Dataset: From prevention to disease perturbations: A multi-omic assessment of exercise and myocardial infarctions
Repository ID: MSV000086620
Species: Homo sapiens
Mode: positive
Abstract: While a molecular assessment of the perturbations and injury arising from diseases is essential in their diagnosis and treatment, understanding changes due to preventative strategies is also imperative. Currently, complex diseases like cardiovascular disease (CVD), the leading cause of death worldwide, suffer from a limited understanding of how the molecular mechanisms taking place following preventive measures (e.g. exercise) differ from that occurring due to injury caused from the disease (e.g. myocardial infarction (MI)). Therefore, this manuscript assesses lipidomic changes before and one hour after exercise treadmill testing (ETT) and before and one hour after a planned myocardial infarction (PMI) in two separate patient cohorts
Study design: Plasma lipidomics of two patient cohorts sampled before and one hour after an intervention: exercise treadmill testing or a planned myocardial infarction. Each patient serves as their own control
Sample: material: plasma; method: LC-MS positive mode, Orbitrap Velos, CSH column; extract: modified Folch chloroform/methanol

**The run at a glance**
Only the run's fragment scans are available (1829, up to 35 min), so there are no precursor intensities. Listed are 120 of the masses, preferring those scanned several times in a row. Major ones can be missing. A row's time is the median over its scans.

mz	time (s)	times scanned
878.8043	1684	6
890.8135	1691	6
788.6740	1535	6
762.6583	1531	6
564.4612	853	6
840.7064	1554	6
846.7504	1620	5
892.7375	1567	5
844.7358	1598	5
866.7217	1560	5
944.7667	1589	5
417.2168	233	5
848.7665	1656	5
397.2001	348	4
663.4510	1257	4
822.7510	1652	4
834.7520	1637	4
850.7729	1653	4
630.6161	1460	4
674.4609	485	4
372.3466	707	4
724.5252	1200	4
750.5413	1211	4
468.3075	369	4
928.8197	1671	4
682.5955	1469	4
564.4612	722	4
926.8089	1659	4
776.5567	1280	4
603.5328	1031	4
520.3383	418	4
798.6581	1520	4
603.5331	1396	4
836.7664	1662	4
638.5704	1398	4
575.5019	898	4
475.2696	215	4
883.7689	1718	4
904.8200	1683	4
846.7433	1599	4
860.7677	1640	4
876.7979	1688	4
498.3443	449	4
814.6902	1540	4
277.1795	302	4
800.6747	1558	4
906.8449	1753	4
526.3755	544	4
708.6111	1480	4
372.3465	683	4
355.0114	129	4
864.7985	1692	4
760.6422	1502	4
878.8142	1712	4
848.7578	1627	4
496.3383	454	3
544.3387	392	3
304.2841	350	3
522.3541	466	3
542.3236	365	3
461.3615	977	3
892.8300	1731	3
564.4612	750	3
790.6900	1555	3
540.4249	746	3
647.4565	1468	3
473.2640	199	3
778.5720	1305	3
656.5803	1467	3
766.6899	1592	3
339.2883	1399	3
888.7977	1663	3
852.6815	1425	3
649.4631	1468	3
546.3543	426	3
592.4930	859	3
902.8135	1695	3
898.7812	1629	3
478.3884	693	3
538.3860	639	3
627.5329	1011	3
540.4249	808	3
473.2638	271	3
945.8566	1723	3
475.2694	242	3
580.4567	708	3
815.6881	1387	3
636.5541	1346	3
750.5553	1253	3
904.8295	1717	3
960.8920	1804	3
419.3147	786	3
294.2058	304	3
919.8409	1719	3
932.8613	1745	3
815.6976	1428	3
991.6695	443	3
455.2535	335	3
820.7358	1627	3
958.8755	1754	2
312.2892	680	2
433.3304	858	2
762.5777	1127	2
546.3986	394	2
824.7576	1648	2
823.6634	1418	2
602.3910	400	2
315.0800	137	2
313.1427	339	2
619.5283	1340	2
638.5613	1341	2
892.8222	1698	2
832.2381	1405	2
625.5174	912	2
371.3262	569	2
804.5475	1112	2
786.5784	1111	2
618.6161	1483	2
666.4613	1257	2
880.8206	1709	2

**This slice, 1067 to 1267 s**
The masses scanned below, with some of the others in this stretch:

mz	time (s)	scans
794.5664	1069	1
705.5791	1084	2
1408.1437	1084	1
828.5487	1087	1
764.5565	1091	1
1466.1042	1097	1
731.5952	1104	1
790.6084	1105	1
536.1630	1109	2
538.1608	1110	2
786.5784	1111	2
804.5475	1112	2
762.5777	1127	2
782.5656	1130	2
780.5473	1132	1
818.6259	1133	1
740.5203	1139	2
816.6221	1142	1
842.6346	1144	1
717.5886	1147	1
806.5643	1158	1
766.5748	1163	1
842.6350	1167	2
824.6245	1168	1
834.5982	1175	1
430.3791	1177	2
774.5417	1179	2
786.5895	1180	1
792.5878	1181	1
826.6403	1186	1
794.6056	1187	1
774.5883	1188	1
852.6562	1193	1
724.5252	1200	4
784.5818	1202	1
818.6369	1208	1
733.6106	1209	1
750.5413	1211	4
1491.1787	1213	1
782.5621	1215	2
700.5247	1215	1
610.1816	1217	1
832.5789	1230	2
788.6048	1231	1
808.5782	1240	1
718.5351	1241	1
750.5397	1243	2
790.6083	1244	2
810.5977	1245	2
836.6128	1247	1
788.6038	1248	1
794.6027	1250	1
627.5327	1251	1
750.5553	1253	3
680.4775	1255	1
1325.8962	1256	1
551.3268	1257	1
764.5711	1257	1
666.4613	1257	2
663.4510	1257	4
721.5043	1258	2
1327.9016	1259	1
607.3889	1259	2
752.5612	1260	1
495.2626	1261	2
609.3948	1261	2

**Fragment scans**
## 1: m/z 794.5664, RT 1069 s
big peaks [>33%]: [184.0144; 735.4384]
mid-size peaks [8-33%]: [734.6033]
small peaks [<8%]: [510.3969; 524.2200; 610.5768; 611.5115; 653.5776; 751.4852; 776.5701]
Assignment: Ion formula probably C45H81NO8P+. Class: Glycerophospholipids. A better scan would help confirm this.

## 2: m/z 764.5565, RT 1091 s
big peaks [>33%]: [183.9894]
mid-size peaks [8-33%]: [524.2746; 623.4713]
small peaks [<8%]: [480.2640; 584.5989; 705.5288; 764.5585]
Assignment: Ion formula probably C44H79NO7P+.

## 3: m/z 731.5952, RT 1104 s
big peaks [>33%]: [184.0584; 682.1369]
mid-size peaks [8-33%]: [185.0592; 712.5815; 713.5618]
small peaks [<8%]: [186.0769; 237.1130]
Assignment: Ion formula probably C41H82N2O6P+. What was isolated is the M+2 isotope of that ion.

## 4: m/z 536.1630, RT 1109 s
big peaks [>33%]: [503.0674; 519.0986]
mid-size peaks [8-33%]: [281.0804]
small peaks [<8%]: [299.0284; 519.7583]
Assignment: Likely siloxane background ion. A better scan would help confirm this.

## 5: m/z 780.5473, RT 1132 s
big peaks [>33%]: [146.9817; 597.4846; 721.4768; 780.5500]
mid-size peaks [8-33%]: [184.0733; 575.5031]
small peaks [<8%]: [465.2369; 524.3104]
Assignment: C42H80NNaO8P+; most likely C42H80NO8P as [M+Na]+. No structure assigned. Class: Glycerophospholipids.
Peak assignments:
  780.5500: C42H80NNaO8P+ precursor
  721.4768: C39H71NaO8P+
  146.9817: C2H5NaO4P+

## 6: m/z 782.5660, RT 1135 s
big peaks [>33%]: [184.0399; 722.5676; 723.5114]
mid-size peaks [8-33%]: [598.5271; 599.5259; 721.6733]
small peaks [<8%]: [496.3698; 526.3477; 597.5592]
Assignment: Ion formula probably C44H81NO8P+.

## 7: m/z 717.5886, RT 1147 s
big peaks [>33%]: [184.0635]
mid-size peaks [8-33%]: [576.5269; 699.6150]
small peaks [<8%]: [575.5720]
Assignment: Ion formula probably C40H82N2O6P+.

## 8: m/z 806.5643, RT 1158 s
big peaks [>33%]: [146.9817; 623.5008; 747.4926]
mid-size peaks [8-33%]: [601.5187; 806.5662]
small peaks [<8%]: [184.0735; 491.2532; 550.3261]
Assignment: Probably PC 36:3, C44H82NO8P, as [M+Na]+.
Peak assignments:
  806.5662: C44H82NNaO8P+ precursor
  747.4926: C41H73NaO8P+
  146.9817: C2H5NaO4P+

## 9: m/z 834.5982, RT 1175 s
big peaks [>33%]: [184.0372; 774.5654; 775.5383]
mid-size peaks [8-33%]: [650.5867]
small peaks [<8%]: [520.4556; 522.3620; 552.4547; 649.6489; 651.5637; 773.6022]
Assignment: Ion formula probably C48H85NO8P+. A better scan would help confirm this. Some main peaks are unassigned, so the spectrum may be mixed.

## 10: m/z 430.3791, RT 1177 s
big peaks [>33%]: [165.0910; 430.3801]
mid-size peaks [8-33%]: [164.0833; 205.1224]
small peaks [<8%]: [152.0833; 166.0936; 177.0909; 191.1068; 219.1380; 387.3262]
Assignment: Candidate ion formulas, none certain: C25H53NO2P+ 0.14. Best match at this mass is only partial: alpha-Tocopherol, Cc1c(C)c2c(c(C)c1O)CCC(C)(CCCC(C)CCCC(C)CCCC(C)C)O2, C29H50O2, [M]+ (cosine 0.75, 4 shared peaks).

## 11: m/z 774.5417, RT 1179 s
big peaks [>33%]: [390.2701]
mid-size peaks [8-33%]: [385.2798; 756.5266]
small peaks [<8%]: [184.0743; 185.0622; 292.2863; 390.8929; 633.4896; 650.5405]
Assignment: Ion formula probably C45H77NO7P+. A better scan would help confirm this.

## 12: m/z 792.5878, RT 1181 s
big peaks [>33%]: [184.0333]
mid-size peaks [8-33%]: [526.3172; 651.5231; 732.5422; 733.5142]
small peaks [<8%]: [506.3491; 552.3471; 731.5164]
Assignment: Ion formula probably C46H83NO7P+. Some main peaks are unassigned, so the spectrum may be mixed.

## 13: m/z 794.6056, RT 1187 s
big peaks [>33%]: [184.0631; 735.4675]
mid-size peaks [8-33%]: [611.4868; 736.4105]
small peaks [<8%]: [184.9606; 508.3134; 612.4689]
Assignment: Ion formula C46H85NO7P+; adduct and structure open. A better scan would help confirm this.

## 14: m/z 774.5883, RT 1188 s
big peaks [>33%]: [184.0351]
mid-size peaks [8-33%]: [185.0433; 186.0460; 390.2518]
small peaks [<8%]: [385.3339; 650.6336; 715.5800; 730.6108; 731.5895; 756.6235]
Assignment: Ion formula probably C46H80NO8+. A better scan would help confirm this.

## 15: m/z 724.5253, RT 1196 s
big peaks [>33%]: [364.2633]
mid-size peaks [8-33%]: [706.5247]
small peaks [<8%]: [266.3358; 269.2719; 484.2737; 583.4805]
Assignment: Ion formula probably C41H75NO7P+. Class: Glycerophospholipids.
Peak assignments:
  364.2633: C25H34NO+

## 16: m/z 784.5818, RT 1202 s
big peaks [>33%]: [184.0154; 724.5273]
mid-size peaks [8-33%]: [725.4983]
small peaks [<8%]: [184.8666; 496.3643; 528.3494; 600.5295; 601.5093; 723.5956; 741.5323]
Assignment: Probably PC 36:3, C44H82NO8P, as [M+H]+.
Peak assignments:
  724.5273: C41H75NO7P+
  184.0154: C7H7NO3P+

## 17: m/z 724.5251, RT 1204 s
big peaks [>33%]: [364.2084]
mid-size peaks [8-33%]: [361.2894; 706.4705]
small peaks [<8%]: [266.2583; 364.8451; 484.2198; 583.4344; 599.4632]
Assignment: Ion formula probably C41H75NO7P+. A better scan would help confirm this.

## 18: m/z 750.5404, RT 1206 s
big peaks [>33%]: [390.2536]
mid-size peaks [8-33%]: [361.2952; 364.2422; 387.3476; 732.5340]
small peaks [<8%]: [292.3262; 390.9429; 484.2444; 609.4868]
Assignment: Ion formula probably C43H77NO7P+.
Peak assignments:
  732.5340: C43H75NO6P+
  387.3476: C23H47O4+

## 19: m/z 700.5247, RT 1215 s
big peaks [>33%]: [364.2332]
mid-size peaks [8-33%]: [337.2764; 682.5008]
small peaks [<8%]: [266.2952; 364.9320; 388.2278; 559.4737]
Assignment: Ion formula probably C39H75NO7P+.

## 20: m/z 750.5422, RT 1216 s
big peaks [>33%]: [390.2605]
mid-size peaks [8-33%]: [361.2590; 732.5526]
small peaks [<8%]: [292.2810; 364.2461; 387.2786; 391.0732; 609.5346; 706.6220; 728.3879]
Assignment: Ion formula probably C43H77NO7P+. A better scan would help confirm this.

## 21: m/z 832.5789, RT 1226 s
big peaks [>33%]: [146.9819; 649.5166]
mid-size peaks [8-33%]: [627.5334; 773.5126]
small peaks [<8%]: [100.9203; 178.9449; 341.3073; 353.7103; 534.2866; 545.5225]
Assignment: Ion formula C46H84NNaO8P+; adduct and structure open. Class: Glycerophospholipids.
Peak assignments:
  146.9819: C2H5NaO4P+

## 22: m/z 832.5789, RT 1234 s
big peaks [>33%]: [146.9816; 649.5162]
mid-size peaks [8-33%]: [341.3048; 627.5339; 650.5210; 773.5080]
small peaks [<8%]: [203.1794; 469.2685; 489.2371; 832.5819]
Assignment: Tentatively the lipid PC 38:4 (C46H84NO8P, [M+Na]+).
Peak assignments:
  832.5819: C46H84NNaO8P+ precursor
  773.5080: C43H75NaO8P+
  489.2371: C25H39NaO6P+
  341.3048: C21H41O3+
  146.9816: C2H5NaO4P+

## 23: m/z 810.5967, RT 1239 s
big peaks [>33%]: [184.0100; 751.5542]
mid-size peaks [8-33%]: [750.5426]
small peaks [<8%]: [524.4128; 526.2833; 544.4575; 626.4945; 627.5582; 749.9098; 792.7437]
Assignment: Ion formula C46H85NO8P+; adduct and structure open. A better scan would help confirm this.

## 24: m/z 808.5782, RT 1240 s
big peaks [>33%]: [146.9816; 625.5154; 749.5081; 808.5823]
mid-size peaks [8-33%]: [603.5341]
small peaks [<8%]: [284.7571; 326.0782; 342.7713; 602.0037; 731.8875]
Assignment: Ion formula probably C44H84NNaO8P+. Class: Glycerophospholipids.
Peak assignments:
  808.5823: C44H84NNaO8P+ precursor
  749.5081: C41H75NaO8P+
  146.9816: C2H5NaO4P+

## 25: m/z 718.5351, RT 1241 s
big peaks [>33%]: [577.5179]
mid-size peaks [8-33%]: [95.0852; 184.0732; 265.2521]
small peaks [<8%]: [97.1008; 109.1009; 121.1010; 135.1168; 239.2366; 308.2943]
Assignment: Ion formula C39H77NO8P+; adduct and structure open. Class: Glycerophospholipids.
Peak assignments:
  577.5179: C37H69O4+
  308.2943: C20H38NO+
  265.2521: C18H33O+
  239.2366: C16H31O+
  184.0732: C5H15NO4P+
  135.1168: C10H15+
  121.1010: C9H13+
  109.1009: C8H13+
  97.1008: C7H13+
  95.0852: C7H11+

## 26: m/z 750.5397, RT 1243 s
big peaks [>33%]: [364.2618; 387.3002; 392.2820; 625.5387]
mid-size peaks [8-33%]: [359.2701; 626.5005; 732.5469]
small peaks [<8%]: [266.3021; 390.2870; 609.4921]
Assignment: Ion formula probably C43H77NO7P+. Class: Glycerophospholipids.
Peak assignments:
  387.3002: C22H44O3P+
  359.2701: C20H40O3P+

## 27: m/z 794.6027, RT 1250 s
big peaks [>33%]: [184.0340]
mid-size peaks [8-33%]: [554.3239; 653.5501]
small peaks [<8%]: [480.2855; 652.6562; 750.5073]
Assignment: Ion formula probably C46H85NO7P+. Some main peaks are unassigned, so the spectrum may be mixed.

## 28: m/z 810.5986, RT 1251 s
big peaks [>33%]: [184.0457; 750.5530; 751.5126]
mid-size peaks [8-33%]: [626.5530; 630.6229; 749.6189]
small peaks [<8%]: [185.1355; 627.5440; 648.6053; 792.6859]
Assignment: Ion formula probably C46H85NO8P+.

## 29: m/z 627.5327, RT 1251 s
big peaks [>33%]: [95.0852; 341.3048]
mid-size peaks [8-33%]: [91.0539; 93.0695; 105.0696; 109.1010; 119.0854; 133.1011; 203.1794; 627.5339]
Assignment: Ion formula probably C41H71O4+.
Peak assignments:
  627.5339: C41H71O4+ precursor
  341.3048: C21H41O3+
  203.1794: C15H23+
  133.1011: C10H13+
  119.0854: C9H11+
  109.1010: C8H13+
  105.0696: C8H9+
  95.0852: C7H11+
  93.0695: C7H9+
  91.0539: C7H7+

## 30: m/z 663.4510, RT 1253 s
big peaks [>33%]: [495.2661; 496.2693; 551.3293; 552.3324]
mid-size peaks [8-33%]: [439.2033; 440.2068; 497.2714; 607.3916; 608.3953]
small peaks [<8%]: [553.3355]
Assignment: Tris(2,4-di-tert-butylphenyl)phosphate, C42H63O4P, [M+H]+, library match (level 2). SMILES C(C)(C)(C)c1cc(C(C)(C)C)ccc1OP(=O)(Oc1ccc(C(C)(C)C)cc1C(C)(C)C)Oc1ccc(C(C)(C)C)cc1C(C)(C)C. Compound class: Organic acids and derivatives > Organic phosphoric acids and derivatives.
Peak assignments:
  608.3953: C38H57O4P+•
  607.3916: C38H56O4P+
  551.3293: C34H48O4P+
  495.2661: C30H40O4P+
  439.2033: C26H32O4P+

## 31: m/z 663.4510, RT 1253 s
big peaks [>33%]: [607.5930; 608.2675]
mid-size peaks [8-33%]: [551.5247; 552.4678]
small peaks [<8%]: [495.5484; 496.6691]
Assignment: Ion formula C42H64O4P+; adduct and structure open. A better scan would help confirm this. Some main peaks are unassigned, so the spectrum may be mixed.

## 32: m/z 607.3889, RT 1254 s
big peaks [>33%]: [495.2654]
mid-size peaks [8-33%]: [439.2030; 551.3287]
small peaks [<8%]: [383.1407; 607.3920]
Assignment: C38H56O4P+; most likely C38H55O4P as [M+H]+. No structure assigned. Class: Organic phosphoric acids and derivatives.
Peak assignments:
  607.3920: C38H56O4P+ precursor
  551.3287: C34H48O4P+
  495.2654: C30H40O4P+
  439.2030: C26H32O4P+
Possible structures for C38H55O4P [M+H]+ (probability):
  CC(C)(C)c1ccc(OP(=O)(Oc2ccc(C(C)(C)C)cc2C(C)(C)C)Oc2ccc(C(C)(C)C)cc2C(C)(C)C)cc1 (in silico), p=0.16
  (2-tert-butylphenyl) bis(2,4-ditert-butylphenyl) phosphate, CC(C)(C)c1ccc(OP(=O)(Oc2ccccc2C(C)(C)C)Oc2ccc(C(C)(C)C)cc2C(C)(C)C)c(C(C)(C)C)c1, p=0.04
  none of these, p=0.80

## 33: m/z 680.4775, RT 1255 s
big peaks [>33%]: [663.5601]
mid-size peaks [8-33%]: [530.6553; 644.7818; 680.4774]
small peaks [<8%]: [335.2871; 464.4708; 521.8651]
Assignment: Ion formula probably C42H67NO4P+. Another ion of the same compound would help confirm this. Some main peaks are unassigned, so the spectrum may be mixed.

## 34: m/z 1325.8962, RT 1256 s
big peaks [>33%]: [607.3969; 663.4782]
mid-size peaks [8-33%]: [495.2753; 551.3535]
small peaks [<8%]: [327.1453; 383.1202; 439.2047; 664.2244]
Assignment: Appears at about the same time as scan 30, and the two masses fit one molecule, C42H63O4P, as [M+H]+ there and [2M+H]+ here. The ion is then C84H127O8P2+.

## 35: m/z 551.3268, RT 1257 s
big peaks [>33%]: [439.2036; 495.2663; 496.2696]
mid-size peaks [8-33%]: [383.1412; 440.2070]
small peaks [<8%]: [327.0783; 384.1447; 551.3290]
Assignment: C34H48O4P+; most likely C34H47O4P as [M+H]+. No structure assigned.
Peak assignments:
  551.3290: C34H48O4P+ precursor
  495.2663: C30H40O4P+
  439.2036: C26H32O4P+
  383.1412: C22H24O4P+
  327.0783: C18H16O4P+
Possible structures for C34H47O4P [M+H]+ (probability):
  bis(2,4-ditert-butylphenyl) phenyl phosphate, CC(C)(C)c1ccc(OP(=O)(Oc2ccccc2)Oc2ccc(C(C)(C)C)cc2C(C)(C)C)c(C(C)(C)C)c1, p=0.28
  CC(C)(C)c1ccc(OP(=O)(Oc2ccc(C(C)(C)C)cc2)Oc2ccc(C(C)(C)C)cc2C(C)(C)C)cc1 (in silico), p=0.03
  none of these, p=0.69

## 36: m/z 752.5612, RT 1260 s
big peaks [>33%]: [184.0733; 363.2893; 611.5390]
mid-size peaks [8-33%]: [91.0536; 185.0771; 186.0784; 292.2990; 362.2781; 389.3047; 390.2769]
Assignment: Ion formula C43H79NO7P+; adduct and structure open. Class: Glycerophospholipids.
Peak assignments:
  611.5390: C41H71O3+
  389.3047: C25H41O3+
  363.2893: C23H39O3+
  292.2990: C20H38N+
  184.0733: C5H15NO4P+
  91.0536: C7H7+

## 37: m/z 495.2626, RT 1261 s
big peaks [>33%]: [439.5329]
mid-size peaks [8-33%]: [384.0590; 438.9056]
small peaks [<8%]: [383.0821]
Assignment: Ion formula C30H40O4P+; adduct and structure open. A better scan would help confirm this. Some main peaks are unassigned, so the spectrum may be mixed.

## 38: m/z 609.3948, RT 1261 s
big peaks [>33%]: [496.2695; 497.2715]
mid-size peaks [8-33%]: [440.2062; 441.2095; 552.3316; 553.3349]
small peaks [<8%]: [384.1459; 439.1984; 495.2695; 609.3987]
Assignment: Ion formula probably C38H56O4P+. What was isolated is the M+2 isotope of that ion.

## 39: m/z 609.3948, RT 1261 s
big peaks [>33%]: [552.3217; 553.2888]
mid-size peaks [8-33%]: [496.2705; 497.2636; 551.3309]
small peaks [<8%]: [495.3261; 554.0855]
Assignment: Ion formula probably C38H56O4P+. What was isolated is the M+2 isotope of that ion.

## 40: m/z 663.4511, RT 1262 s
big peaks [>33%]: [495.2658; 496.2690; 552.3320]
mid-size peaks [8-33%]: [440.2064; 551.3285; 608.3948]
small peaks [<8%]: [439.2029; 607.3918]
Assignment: [M+H]+ of C42H63O4P, probably Tris(2,4-di-tert-butylphenyl)phosphate, CC(C)(C)c1ccc(OP(=O)(Oc2ccc(C(C)(C)C)cc2C(C)(C)C)Oc2ccc(C(C)(C)C)cc2C(C)(C)C)c(C(C)(C)C)c1.

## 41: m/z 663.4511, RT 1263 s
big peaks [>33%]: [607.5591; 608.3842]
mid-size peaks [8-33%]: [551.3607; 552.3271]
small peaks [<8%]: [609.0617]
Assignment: Ion formula C42H64O4P+; adduct and structure open. A better scan would help confirm this. Some main peaks are unassigned, so the spectrum may be mixed.

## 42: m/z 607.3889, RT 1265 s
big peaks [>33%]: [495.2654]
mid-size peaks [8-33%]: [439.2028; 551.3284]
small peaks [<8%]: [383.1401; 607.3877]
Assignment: C38H56O4P+; most likely C38H55O4P as [M+H]+. No structure assigned. Class: Organic phosphoric acids and derivatives.
Peak assignments:
  607.3877: C38H56O4P+ precursor
  551.3284: C34H48O4P+
  495.2654: C30H40O4P+
  439.2028: C26H32O4P+
  383.1401: C22H24O4P+
Possible structures for C38H55O4P [M+H]+ (probability):
  CC(C)(C)c1ccc(OP(=O)(Oc2ccc(C(C)(C)C)cc2C(C)(C)C)Oc2ccc(C(C)(C)C)cc2C(C)(C)C)cc1 (in silico), p=0.16
  (2-tert-butylphenyl) bis(2,4-ditert-butylphenyl) phosphate, CC(C)(C)c1ccc(OP(=O)(Oc2ccccc2C(C)(C)C)Oc2ccc(C(C)(C)C)cc2C(C)(C)C)c(C(C)(C)C)c1, p=0.04
  none of these, p=0.80

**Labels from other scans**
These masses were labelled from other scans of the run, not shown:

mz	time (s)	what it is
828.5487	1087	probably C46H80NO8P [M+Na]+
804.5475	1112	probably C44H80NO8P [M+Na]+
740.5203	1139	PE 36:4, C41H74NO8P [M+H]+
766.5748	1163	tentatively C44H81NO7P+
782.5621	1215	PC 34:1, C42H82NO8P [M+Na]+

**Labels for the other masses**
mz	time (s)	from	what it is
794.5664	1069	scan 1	tentatively C45H81NO8P+
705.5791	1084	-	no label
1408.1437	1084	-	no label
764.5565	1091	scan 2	tentatively C44H79NO7P+
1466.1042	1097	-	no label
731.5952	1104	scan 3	perhaps an isotope peak of C41H82N2O6P+
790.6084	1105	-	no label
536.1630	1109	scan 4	probably a siloxane background ion
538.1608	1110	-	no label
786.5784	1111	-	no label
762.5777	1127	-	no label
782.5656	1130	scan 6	tentatively C44H81NO8P+
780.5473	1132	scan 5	probably C42H80NO8P [M+Na]+
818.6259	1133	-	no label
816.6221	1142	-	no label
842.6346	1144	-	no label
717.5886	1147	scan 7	tentatively C40H82N2O6P+
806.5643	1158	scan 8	likely PC 36:3, C44H82NO8P [M+Na]+
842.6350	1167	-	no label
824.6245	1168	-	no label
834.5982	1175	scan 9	tentatively C48H85NO8P+ (the spectrum may be mixed)
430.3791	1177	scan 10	no label
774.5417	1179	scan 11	tentatively C45H77NO7P+
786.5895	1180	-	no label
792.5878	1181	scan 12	tentatively C46H83NO7P+ (the spectrum may be mixed)
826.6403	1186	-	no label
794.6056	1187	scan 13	probably C46H85NO7P+
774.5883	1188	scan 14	tentatively C46H80NO8+
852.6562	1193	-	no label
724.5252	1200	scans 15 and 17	tentatively C41H75NO7P+
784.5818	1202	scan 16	likely PC 36:3, C44H82NO8P [M+H]+
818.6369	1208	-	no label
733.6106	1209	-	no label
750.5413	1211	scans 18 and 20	tentatively C43H77NO7P+
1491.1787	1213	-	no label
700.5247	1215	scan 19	tentatively C39H75NO7P+
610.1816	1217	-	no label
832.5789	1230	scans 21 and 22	tentatively PC 38:4, C46H84NO8P [M+Na]+
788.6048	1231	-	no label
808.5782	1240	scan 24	tentatively C44H84NNaO8P+
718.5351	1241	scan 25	C39H77NO8P+
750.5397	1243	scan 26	tentatively C43H77NO7P+
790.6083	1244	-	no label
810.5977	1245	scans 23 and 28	probably C46H85NO8P+
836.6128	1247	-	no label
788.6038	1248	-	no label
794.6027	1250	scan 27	tentatively C46H85NO7P+ (the spectrum may be mixed)
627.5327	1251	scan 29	tentatively C41H71O4+
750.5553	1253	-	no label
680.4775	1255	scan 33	tentatively C42H67NO4P+ (the spectrum may be mixed)
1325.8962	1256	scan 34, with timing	probably [2M+H]+ of the molecule that gives 663.4510 (putatively Tris(2,4-di-tert-butylphenyl)phosphate), usually a lab contaminant
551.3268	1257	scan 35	probably C34H47O4P [M+H]+
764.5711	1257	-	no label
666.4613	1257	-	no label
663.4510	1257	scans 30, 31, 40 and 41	putatively Tris(2,4-di-tert-butylphenyl)phosphate, C42H63O4P [M+H]+, usually a lab contaminant
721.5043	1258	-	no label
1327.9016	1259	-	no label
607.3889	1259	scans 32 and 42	probably C38H55O4P [M+H]+
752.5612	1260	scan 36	C43H79NO7P+
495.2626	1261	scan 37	probably C30H40O4P+ (the spectrum may be mixed)
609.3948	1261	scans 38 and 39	perhaps an isotope peak of C38H56O4P+

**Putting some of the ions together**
- At 1257 s, 2 masses probably come from one molecule, putatively Tris(2,4-di-tert-butylphenyl)phosphate (C42H63O4P), usually a lab contaminant: 663.4510 [M+H]+ and 1325.8962 [2M+H]+.